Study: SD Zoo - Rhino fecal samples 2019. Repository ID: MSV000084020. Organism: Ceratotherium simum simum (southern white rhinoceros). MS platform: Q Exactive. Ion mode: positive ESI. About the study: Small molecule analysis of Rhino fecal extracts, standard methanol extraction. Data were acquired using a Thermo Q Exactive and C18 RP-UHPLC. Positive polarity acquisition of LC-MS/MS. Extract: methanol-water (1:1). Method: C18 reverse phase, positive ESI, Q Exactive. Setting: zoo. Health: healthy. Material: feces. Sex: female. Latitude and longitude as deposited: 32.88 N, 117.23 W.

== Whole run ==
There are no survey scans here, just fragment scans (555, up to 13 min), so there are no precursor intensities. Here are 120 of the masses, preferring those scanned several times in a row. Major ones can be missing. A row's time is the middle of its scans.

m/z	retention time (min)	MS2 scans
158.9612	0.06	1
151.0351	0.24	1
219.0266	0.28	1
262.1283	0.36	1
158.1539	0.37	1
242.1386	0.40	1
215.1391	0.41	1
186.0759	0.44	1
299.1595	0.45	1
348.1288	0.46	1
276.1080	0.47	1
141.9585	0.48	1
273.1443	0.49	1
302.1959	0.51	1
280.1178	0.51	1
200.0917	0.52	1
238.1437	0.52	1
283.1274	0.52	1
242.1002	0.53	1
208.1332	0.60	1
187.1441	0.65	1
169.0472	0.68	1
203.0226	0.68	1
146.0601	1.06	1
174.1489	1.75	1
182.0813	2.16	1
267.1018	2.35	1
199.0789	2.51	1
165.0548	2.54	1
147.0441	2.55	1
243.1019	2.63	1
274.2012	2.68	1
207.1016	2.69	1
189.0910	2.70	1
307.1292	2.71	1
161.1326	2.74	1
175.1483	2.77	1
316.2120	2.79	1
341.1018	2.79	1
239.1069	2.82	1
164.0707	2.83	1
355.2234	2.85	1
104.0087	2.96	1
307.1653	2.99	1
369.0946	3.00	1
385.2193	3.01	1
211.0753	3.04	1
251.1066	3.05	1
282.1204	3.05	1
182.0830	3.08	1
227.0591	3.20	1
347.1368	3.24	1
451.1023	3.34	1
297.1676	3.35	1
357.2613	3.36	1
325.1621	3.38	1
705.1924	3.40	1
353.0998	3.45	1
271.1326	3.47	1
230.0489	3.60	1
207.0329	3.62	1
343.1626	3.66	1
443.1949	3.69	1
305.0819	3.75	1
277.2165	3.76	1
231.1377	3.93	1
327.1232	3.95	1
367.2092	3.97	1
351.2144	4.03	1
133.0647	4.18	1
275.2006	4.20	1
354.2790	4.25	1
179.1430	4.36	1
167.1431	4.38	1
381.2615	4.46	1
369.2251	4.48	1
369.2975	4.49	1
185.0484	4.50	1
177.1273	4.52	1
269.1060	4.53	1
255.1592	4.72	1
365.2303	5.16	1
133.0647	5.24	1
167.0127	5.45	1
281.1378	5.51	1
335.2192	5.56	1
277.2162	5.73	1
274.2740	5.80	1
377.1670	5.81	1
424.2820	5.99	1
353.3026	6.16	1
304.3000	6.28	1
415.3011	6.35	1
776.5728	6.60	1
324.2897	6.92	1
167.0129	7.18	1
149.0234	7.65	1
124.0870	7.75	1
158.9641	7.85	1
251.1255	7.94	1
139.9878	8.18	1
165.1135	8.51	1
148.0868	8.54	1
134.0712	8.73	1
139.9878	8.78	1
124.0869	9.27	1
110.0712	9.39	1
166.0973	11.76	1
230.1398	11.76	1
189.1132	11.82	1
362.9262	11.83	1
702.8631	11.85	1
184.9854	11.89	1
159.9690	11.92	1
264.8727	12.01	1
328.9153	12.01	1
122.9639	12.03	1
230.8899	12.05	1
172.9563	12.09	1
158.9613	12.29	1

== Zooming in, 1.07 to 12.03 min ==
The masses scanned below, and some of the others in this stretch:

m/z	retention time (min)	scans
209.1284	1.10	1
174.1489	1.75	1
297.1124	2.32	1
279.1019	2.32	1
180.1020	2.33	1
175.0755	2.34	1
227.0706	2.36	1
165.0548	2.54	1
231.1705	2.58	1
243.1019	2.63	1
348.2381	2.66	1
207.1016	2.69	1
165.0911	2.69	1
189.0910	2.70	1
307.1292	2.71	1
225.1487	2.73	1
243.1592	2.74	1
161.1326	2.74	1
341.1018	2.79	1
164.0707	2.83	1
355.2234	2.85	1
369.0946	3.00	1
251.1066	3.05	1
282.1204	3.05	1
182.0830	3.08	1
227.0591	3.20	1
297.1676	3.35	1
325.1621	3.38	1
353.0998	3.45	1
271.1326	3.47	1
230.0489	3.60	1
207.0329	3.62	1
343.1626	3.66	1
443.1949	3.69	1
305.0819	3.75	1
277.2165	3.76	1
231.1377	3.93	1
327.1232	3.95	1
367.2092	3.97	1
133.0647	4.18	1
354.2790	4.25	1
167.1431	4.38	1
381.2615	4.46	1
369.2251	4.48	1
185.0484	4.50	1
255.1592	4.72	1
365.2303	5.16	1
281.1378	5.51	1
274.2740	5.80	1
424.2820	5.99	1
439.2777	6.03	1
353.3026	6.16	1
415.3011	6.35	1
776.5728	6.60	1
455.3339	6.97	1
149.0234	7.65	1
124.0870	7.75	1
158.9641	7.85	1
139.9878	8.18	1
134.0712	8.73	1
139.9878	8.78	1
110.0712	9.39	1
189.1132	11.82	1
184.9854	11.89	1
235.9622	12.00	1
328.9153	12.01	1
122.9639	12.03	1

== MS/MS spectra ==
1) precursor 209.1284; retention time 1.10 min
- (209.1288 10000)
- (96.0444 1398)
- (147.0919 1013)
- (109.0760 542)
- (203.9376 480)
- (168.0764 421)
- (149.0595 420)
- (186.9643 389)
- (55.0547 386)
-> Ion formula C11H17N2O2+; adduct and structure open. Estimated probability 0.92.
Peak assignments:
  m/z 55.0547 C4H7+
  m/z 96.0444 C5H6NO+
  m/z 109.0760 C6H9N2+
  m/z 147.0919 C9H11N2+ (loss of C2H6O2)
  m/z 149.0595 C9H9O2+ (loss of C2H8N2)
  m/z 209.1288 C11H17N2O2+ (precursor)

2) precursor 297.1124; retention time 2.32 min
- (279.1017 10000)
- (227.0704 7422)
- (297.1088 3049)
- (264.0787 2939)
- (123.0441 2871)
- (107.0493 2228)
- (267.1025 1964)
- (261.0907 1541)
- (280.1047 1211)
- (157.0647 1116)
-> Ion formula C18H17O4+; adduct and structure open. Estimated probability 1.00.
Peak assignments:
  m/z 107.0493 C7H7O+
  m/z 123.0441 C7H7O2+
  m/z 157.0647 C11H9O+
  m/z 227.0704 C14H11O3+ (loss of C4H6O)
  m/z 261.0907 C18H13O2+ (loss of 2 H2O)
  m/z 264.0787 C17H12O3+•
  m/z 267.1025 C17H15O3+ (loss of CH2O)
  m/z 279.1017 C18H15O3+ (loss of H2O)
  m/z 297.1088 C18H17O4+ (precursor)

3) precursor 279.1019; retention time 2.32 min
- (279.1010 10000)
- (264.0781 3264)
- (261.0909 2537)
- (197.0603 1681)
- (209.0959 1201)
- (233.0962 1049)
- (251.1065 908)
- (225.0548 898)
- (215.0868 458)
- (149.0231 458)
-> Ion formula C18H15O3+; adduct and structure open. Estimated probability 1.00.
Peak assignments:
  m/z 149.0231 C8H5O3+
  m/z 197.0603 C13H9O2+ (loss of C5H6O)
  m/z 209.0959 C15H13O+ (loss of C3H2O2)
  m/z 225.0548 C14H9O3+ (loss of C4H6)
  m/z 233.0962 C17H13O+ (loss of CH2O2)
  m/z 251.1065 C17H15O2+ (loss of CO)
  m/z 261.0909 C18H13O2+ (loss of H2O)
  m/z 264.0781 C17H12O3+•
  m/z 279.1010 C18H15O3+ (precursor)

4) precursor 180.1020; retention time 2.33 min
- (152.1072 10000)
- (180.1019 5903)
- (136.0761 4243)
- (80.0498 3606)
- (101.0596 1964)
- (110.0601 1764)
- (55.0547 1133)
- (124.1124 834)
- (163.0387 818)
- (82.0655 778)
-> Ion formula C10H14NO2+; adduct and structure open. Estimated probability 1.00.
Peak assignments:
  m/z 55.0547 C4H7+
  m/z 80.0498 C5H6N+
  m/z 82.0655 C5H8N+ (loss of C5H6O2)
  m/z 101.0596 C5H9O2+ (loss of C5H5N)
  m/z 110.0601 C6H8NO+ (loss of C4H6O)
  m/z 124.1124 C8H14N+ (loss of C2O2)
  m/z 136.0761 C8H10NO+ (loss of C2H4O)
  m/z 152.1072 C9H14NO+ (loss of CO)
  m/z 180.1019 C10H14NO2+ (precursor)

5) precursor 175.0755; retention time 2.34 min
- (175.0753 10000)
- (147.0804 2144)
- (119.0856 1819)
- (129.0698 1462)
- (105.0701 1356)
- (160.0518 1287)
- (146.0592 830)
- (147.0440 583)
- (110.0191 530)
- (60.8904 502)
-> Ion formula C11H11O2+; adduct and structure open. Estimated probability 1.00.
Peak assignments:
  m/z 105.0701 C8H9+ (loss of C3H2O2)
  m/z 119.0856 C9H11+ (loss of C2O2)
  m/z 129.0698 C10H9+ (loss of CH2O2)
  m/z 147.0440 C9H7O2+ (loss of C2H4)
  m/z 147.0804 C10H11O+ (loss of CO)
  m/z 160.0518 C10H8O2+•
  m/z 175.0753 C11H11O2+ (precursor)

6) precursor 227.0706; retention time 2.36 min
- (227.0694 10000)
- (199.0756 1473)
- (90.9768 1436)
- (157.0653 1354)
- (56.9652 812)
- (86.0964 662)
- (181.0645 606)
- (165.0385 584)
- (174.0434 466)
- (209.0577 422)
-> Mass differences fit CO to 199.0756, CH2O2 to 181.0645. Fragments with one fitting formula: 86.0964 C5H12N+. Possible markers: 86.0964 (leucine or isoleucine immonium).

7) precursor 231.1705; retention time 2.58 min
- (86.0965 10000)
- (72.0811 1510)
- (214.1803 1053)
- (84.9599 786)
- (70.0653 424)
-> Ion C11H23N2O3+, likely [M+H]+ of C11H22N2O3; structure open. Estimated probability 0.96. Likely class: Carboxylic acids and derivatives.
Peak assignments:
  m/z 70.0653 C4H8N+
  m/z 72.0811 C4H10N+
  m/z 86.0965 C5H12N+

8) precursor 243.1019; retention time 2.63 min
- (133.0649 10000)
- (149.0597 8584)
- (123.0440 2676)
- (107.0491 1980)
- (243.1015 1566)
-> [M+H]+ of C15H14O3. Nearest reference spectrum Equol, Oc1ccc(C2COc3cc(O)ccc3C2)cc1; the fit is partial, so an isomer is as likely. Belongs to Phenylpropanoids and polyketides > Isoflavonoids.
Peak assignments:
  m/z 107.0491 C7H7O+
  m/z 123.0440 C7H7O2+
  m/z 133.0649 C9H9O+
  m/z 149.0597 C9H9O2+ (loss of C6H6O)
  m/z 243.1015 C15H15O3+ (precursor)

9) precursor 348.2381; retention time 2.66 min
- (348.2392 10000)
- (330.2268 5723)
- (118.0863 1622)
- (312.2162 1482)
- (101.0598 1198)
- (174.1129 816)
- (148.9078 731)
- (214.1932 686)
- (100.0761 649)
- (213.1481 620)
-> Best ion formula, uncertain: C17H34NO6+. Estimated probability 0.60.
Peak assignments:
  m/z 100.0761 C5H10NO+
  m/z 101.0598 C5H9O2+
  m/z 118.0863 C5H12NO2+
  m/z 174.1129 C8H16NO3+
  m/z 213.1481 C12H21O3+
  m/z 312.2162 C17H30NO4+ (loss of 2 H2O)
  m/z 330.2268 C17H32NO5+ (loss of H2O)
  m/z 348.2392 C17H34NO6+ (precursor)

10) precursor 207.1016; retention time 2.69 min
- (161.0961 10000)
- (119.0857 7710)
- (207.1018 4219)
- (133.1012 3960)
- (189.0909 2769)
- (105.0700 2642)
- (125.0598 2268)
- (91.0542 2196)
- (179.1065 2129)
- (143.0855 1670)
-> Ion formula C12H15O3+; adduct and structure open. Estimated probability 1.00.
Peak assignments:
  m/z 91.0542 C7H7+
  m/z 105.0700 C8H9+
  m/z 119.0857 C9H11+ (loss of C3H4O3)
  m/z 125.0598 C7H9O2+ (loss of C5H6O)
  m/z 133.1012 C10H13+ (loss of C2H2O3)
  m/z 143.0855 C11H11+ (loss of CH2O2 + H2O)
  m/z 161.0961 C11H13O+ (loss of CH2O2)
  m/z 179.1065 C11H15O2+ (loss of CO)
  m/z 189.0909 C12H13O2+ (loss of H2O)
  m/z 207.1018 C12H15O3+ (precursor)

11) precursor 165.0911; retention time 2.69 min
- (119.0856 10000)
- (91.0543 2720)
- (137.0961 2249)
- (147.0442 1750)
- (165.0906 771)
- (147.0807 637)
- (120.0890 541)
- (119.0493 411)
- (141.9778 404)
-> Ion formula C10H13O2+; adduct and structure open. Estimated probability 1.00.
Peak assignments:
  m/z 91.0543 C7H7+ (loss of C3H6O2)
  m/z 119.0493 C8H7O+ (loss of C2H6O)
  m/z 119.0856 C9H11+ (loss of CH2O2)
  m/z 137.0961 C9H13O+ (loss of CO)
  m/z 147.0807 C10H11O+ (loss of H2O)
  m/z 165.0906 C10H13O2+ (precursor)

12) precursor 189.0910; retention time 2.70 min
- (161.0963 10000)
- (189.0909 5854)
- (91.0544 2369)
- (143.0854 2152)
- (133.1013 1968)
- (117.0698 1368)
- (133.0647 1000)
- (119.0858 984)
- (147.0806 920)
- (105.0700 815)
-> Ion formula C12H13O2+; adduct and structure open. Estimated probability 1.00.
Possible structures for C12H14O3 [M+H-H2O]+ (probability):
  7-(5-oxocyclopenten-1-yl)hept-5-ynoic acid, O=C(O)CCCC#CCC1=CCCC1=O 7%
  9-butylidene-8,10-dioxatricyclo[4.3.1.01,6]dec-4-en-7-one, CCCC=C1OC(=O)C23C=CCCC12O3 3%
  other 90%
Peak assignments:
  m/z 91.0544 C7H7+ (loss of C5H6O2)
  m/z 105.0700 C8H9+ (loss of C4H4O2)
  m/z 117.0698 C9H9+ (loss of C3H4O2)
  m/z 119.0858 C9H11+ (loss of C3H2O2)
  m/z 133.0647 C9H9O+ (loss of C3H4O)
  m/z 133.1013 C10H13+ (loss of C2O2)
  m/z 143.0854 C11H11+ (loss of CH2O2)
  m/z 147.0806 C10H11O+ (loss of C2H2O)
  m/z 161.0963 C11H13O+ (loss of CO)
  m/z 189.0909 C12H13O2+ (precursor)

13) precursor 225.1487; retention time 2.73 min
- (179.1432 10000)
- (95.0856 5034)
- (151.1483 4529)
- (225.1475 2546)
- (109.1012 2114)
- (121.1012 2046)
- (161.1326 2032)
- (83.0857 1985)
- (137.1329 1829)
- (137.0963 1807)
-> Ion C13H21O3+, likely [M+H]+ of C13H20O3; structure open. Estimated probability 0.73.
Peak assignments:
  m/z 83.0857 C6H11+
  m/z 95.0856 C7H11+
  m/z 109.1012 C8H13+
  m/z 121.1012 C9H13+
  m/z 137.0963 C9H13O+ (loss of C4H8O2)
  m/z 137.1329 C10H17+ (loss of C3H4O3)
  m/z 151.1483 C11H19+ (loss of C2H2O3)
  m/z 161.1326 C12H17+ (loss of CH2O2 + H2O)
  m/z 179.1432 C12H19O+ (loss of CH2O2)
  m/z 225.1475 C13H21O3+ (precursor)

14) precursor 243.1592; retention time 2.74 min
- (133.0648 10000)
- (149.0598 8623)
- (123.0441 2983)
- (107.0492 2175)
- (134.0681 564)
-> Ion formula C13H23O4+; adduct and structure open. This ion alone may not settle the call. Estimated probability 0.92.
Peak assignments:
  m/z 107.0492 C7H7O+
  m/z 123.0441 C7H7O2+
  m/z 133.0648 C9H9O+

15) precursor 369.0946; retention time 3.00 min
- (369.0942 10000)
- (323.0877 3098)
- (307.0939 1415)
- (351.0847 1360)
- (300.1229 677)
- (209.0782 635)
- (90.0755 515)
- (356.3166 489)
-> Ion C18H18NaO7+, likely [M+Na]+ of C18H18O7; structure open.

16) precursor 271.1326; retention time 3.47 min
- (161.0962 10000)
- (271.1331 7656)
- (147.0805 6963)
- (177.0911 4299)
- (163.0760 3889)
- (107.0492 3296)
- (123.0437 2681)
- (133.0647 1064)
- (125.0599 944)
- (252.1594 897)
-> Ion C17H19O3+, likely [M+H]+ of C17H18O3; structure open. Estimated probability 0.81.
Peak assignments:
  m/z 107.0492 C7H7O+
  m/z 123.0437 C7H7O2+
  m/z 125.0599 C7H9O2+
  m/z 133.0647 C9H9O+
  m/z 147.0805 C10H11O+
  m/z 161.0962 C11H13O+
  m/z 163.0760 C10H11O2+
  m/z 177.0911 C11H13O2+ (loss of C6H6O)
  m/z 271.1331 C17H19O3+ (precursor)

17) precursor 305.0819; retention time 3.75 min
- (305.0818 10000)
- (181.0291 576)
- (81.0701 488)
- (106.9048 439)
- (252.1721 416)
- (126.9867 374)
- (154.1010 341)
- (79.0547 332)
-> Best ion formula, uncertain: C14H18NaO4S+. This ion alone may not settle the call.

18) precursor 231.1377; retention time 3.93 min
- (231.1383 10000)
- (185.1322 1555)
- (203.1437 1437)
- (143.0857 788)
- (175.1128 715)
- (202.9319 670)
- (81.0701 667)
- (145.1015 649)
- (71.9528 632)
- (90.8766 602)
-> Ion C15H19O2+, likely [M+H]+ of C15H18O2; structure open. Estimated probability 0.88.
Peak assignments:
  m/z 81.0701 C6H9+
  m/z 143.0857 C11H11+ (loss of C4H8O2)
  m/z 145.1015 C11H13+ (loss of C4H6O2)
  m/z 175.1128 C12H15O+ (loss of C3H4O)
  m/z 185.1322 C14H17+ (loss of CH2O2)
  m/z 203.1437 C14H19O+ (loss of CO)
  m/z 231.1383 C15H19O2+ (precursor)

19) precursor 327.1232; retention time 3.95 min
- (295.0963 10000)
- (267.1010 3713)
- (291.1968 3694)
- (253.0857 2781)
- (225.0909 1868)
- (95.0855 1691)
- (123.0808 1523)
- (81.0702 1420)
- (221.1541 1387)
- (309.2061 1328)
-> Ion C19H19O5+, likely [M+H]+ of C19H18O5; structure open. Estimated probability 0.79.
Peak assignments:
  m/z 81.0702 C6H9+
  m/z 95.0855 C7H11+
  m/z 123.0808 C8H11O+
  m/z 225.0909 C15H13O2+
  m/z 253.0857 C16H13O3+ (loss of C3H6O2)
  m/z 267.1010 C17H15O3+ (loss of C2H4O2)
  m/z 295.0963 C18H15O4+ (loss of CH4O)

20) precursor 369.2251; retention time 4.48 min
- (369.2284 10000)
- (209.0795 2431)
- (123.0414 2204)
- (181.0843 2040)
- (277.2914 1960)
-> Best ion formula, uncertain: C18H34NaO6+.

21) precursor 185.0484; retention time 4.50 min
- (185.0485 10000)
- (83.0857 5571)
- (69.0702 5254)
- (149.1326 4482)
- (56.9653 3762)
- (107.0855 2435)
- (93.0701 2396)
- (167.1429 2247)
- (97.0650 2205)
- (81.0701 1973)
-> Fragments with one fitting formula: 97.0650 C6H9O+, 93.0701 C7H9+, 81.0701 C6H9+, 69.0702 C5H9+.

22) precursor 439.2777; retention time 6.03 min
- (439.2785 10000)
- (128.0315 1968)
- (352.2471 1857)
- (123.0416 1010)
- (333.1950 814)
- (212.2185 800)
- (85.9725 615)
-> Best ion formula, uncertain: C21H40N2NaO6+. This scan alone may not settle the call.

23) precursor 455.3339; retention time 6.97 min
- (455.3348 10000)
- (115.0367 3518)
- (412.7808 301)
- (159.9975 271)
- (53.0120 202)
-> Best ion formula, uncertain: C24H48NaO6+. Estimated probability 0.79.
Peak assignments:
  m/z 115.0367 C3H8NaO3+
  m/z 455.3348 C24H48NaO6+ (precursor)

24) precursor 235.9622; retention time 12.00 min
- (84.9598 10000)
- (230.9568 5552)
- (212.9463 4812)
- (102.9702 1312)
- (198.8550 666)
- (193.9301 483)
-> Likely inorganic or metal-containing ion. Estimated probability 0.80.

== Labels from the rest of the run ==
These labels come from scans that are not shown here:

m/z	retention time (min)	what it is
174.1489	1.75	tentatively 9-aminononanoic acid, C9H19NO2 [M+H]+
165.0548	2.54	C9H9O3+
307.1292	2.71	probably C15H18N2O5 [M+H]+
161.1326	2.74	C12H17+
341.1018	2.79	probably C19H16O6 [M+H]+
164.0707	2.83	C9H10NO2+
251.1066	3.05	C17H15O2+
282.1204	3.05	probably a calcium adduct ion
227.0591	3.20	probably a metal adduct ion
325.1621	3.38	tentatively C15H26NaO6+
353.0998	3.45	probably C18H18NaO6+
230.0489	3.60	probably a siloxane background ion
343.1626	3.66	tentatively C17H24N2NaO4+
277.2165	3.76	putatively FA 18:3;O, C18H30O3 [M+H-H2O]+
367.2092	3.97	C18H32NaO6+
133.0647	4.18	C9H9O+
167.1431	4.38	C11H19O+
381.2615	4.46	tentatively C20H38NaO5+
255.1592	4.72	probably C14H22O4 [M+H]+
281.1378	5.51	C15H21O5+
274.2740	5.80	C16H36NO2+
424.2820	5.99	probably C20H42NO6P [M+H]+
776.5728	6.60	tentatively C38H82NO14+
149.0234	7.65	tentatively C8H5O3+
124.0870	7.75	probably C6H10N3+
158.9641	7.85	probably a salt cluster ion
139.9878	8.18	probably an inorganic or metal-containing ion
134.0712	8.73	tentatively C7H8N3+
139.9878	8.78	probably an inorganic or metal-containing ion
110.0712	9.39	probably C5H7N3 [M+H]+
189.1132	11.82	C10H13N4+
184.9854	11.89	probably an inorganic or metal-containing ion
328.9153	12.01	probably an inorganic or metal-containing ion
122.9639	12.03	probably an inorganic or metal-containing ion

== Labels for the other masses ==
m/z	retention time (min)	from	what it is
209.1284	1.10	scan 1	C11H17N2O2+
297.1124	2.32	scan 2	C18H17O4+
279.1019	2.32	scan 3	C18H15O3+
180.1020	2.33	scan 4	C10H14NO2+
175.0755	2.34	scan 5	C11H11O2+
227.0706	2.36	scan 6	unknown
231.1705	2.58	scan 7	probably C11H22N2O3 [M+H]+
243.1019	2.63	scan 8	tentatively Equol or an isomer, C15H14O3 [M+H]+
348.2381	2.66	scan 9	tentatively C17H34NO6+
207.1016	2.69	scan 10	C12H15O3+
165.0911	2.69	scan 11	C10H13O2+
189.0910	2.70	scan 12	C12H13O2+
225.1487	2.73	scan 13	probably C13H20O3 [M+H]+
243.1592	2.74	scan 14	probably C13H23O4+
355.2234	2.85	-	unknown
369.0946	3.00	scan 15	probably C18H18O7 [M+Na]+
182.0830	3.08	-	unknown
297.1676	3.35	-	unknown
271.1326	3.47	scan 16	probably C17H18O3 [M+H]+
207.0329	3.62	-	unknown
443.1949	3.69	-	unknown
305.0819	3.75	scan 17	tentatively C14H18NaO4S+
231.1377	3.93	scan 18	probably C15H18O2 [M+H]+
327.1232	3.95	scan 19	probably C19H18O5 [M+H]+
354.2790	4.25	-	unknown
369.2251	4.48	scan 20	tentatively C18H34NaO6+
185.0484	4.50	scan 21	unknown
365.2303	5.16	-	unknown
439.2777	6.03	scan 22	tentatively C21H40N2NaO6+
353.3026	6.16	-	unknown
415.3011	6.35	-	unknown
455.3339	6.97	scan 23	tentatively C24H48NaO6+
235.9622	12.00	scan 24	probably an inorganic or metal-containing ion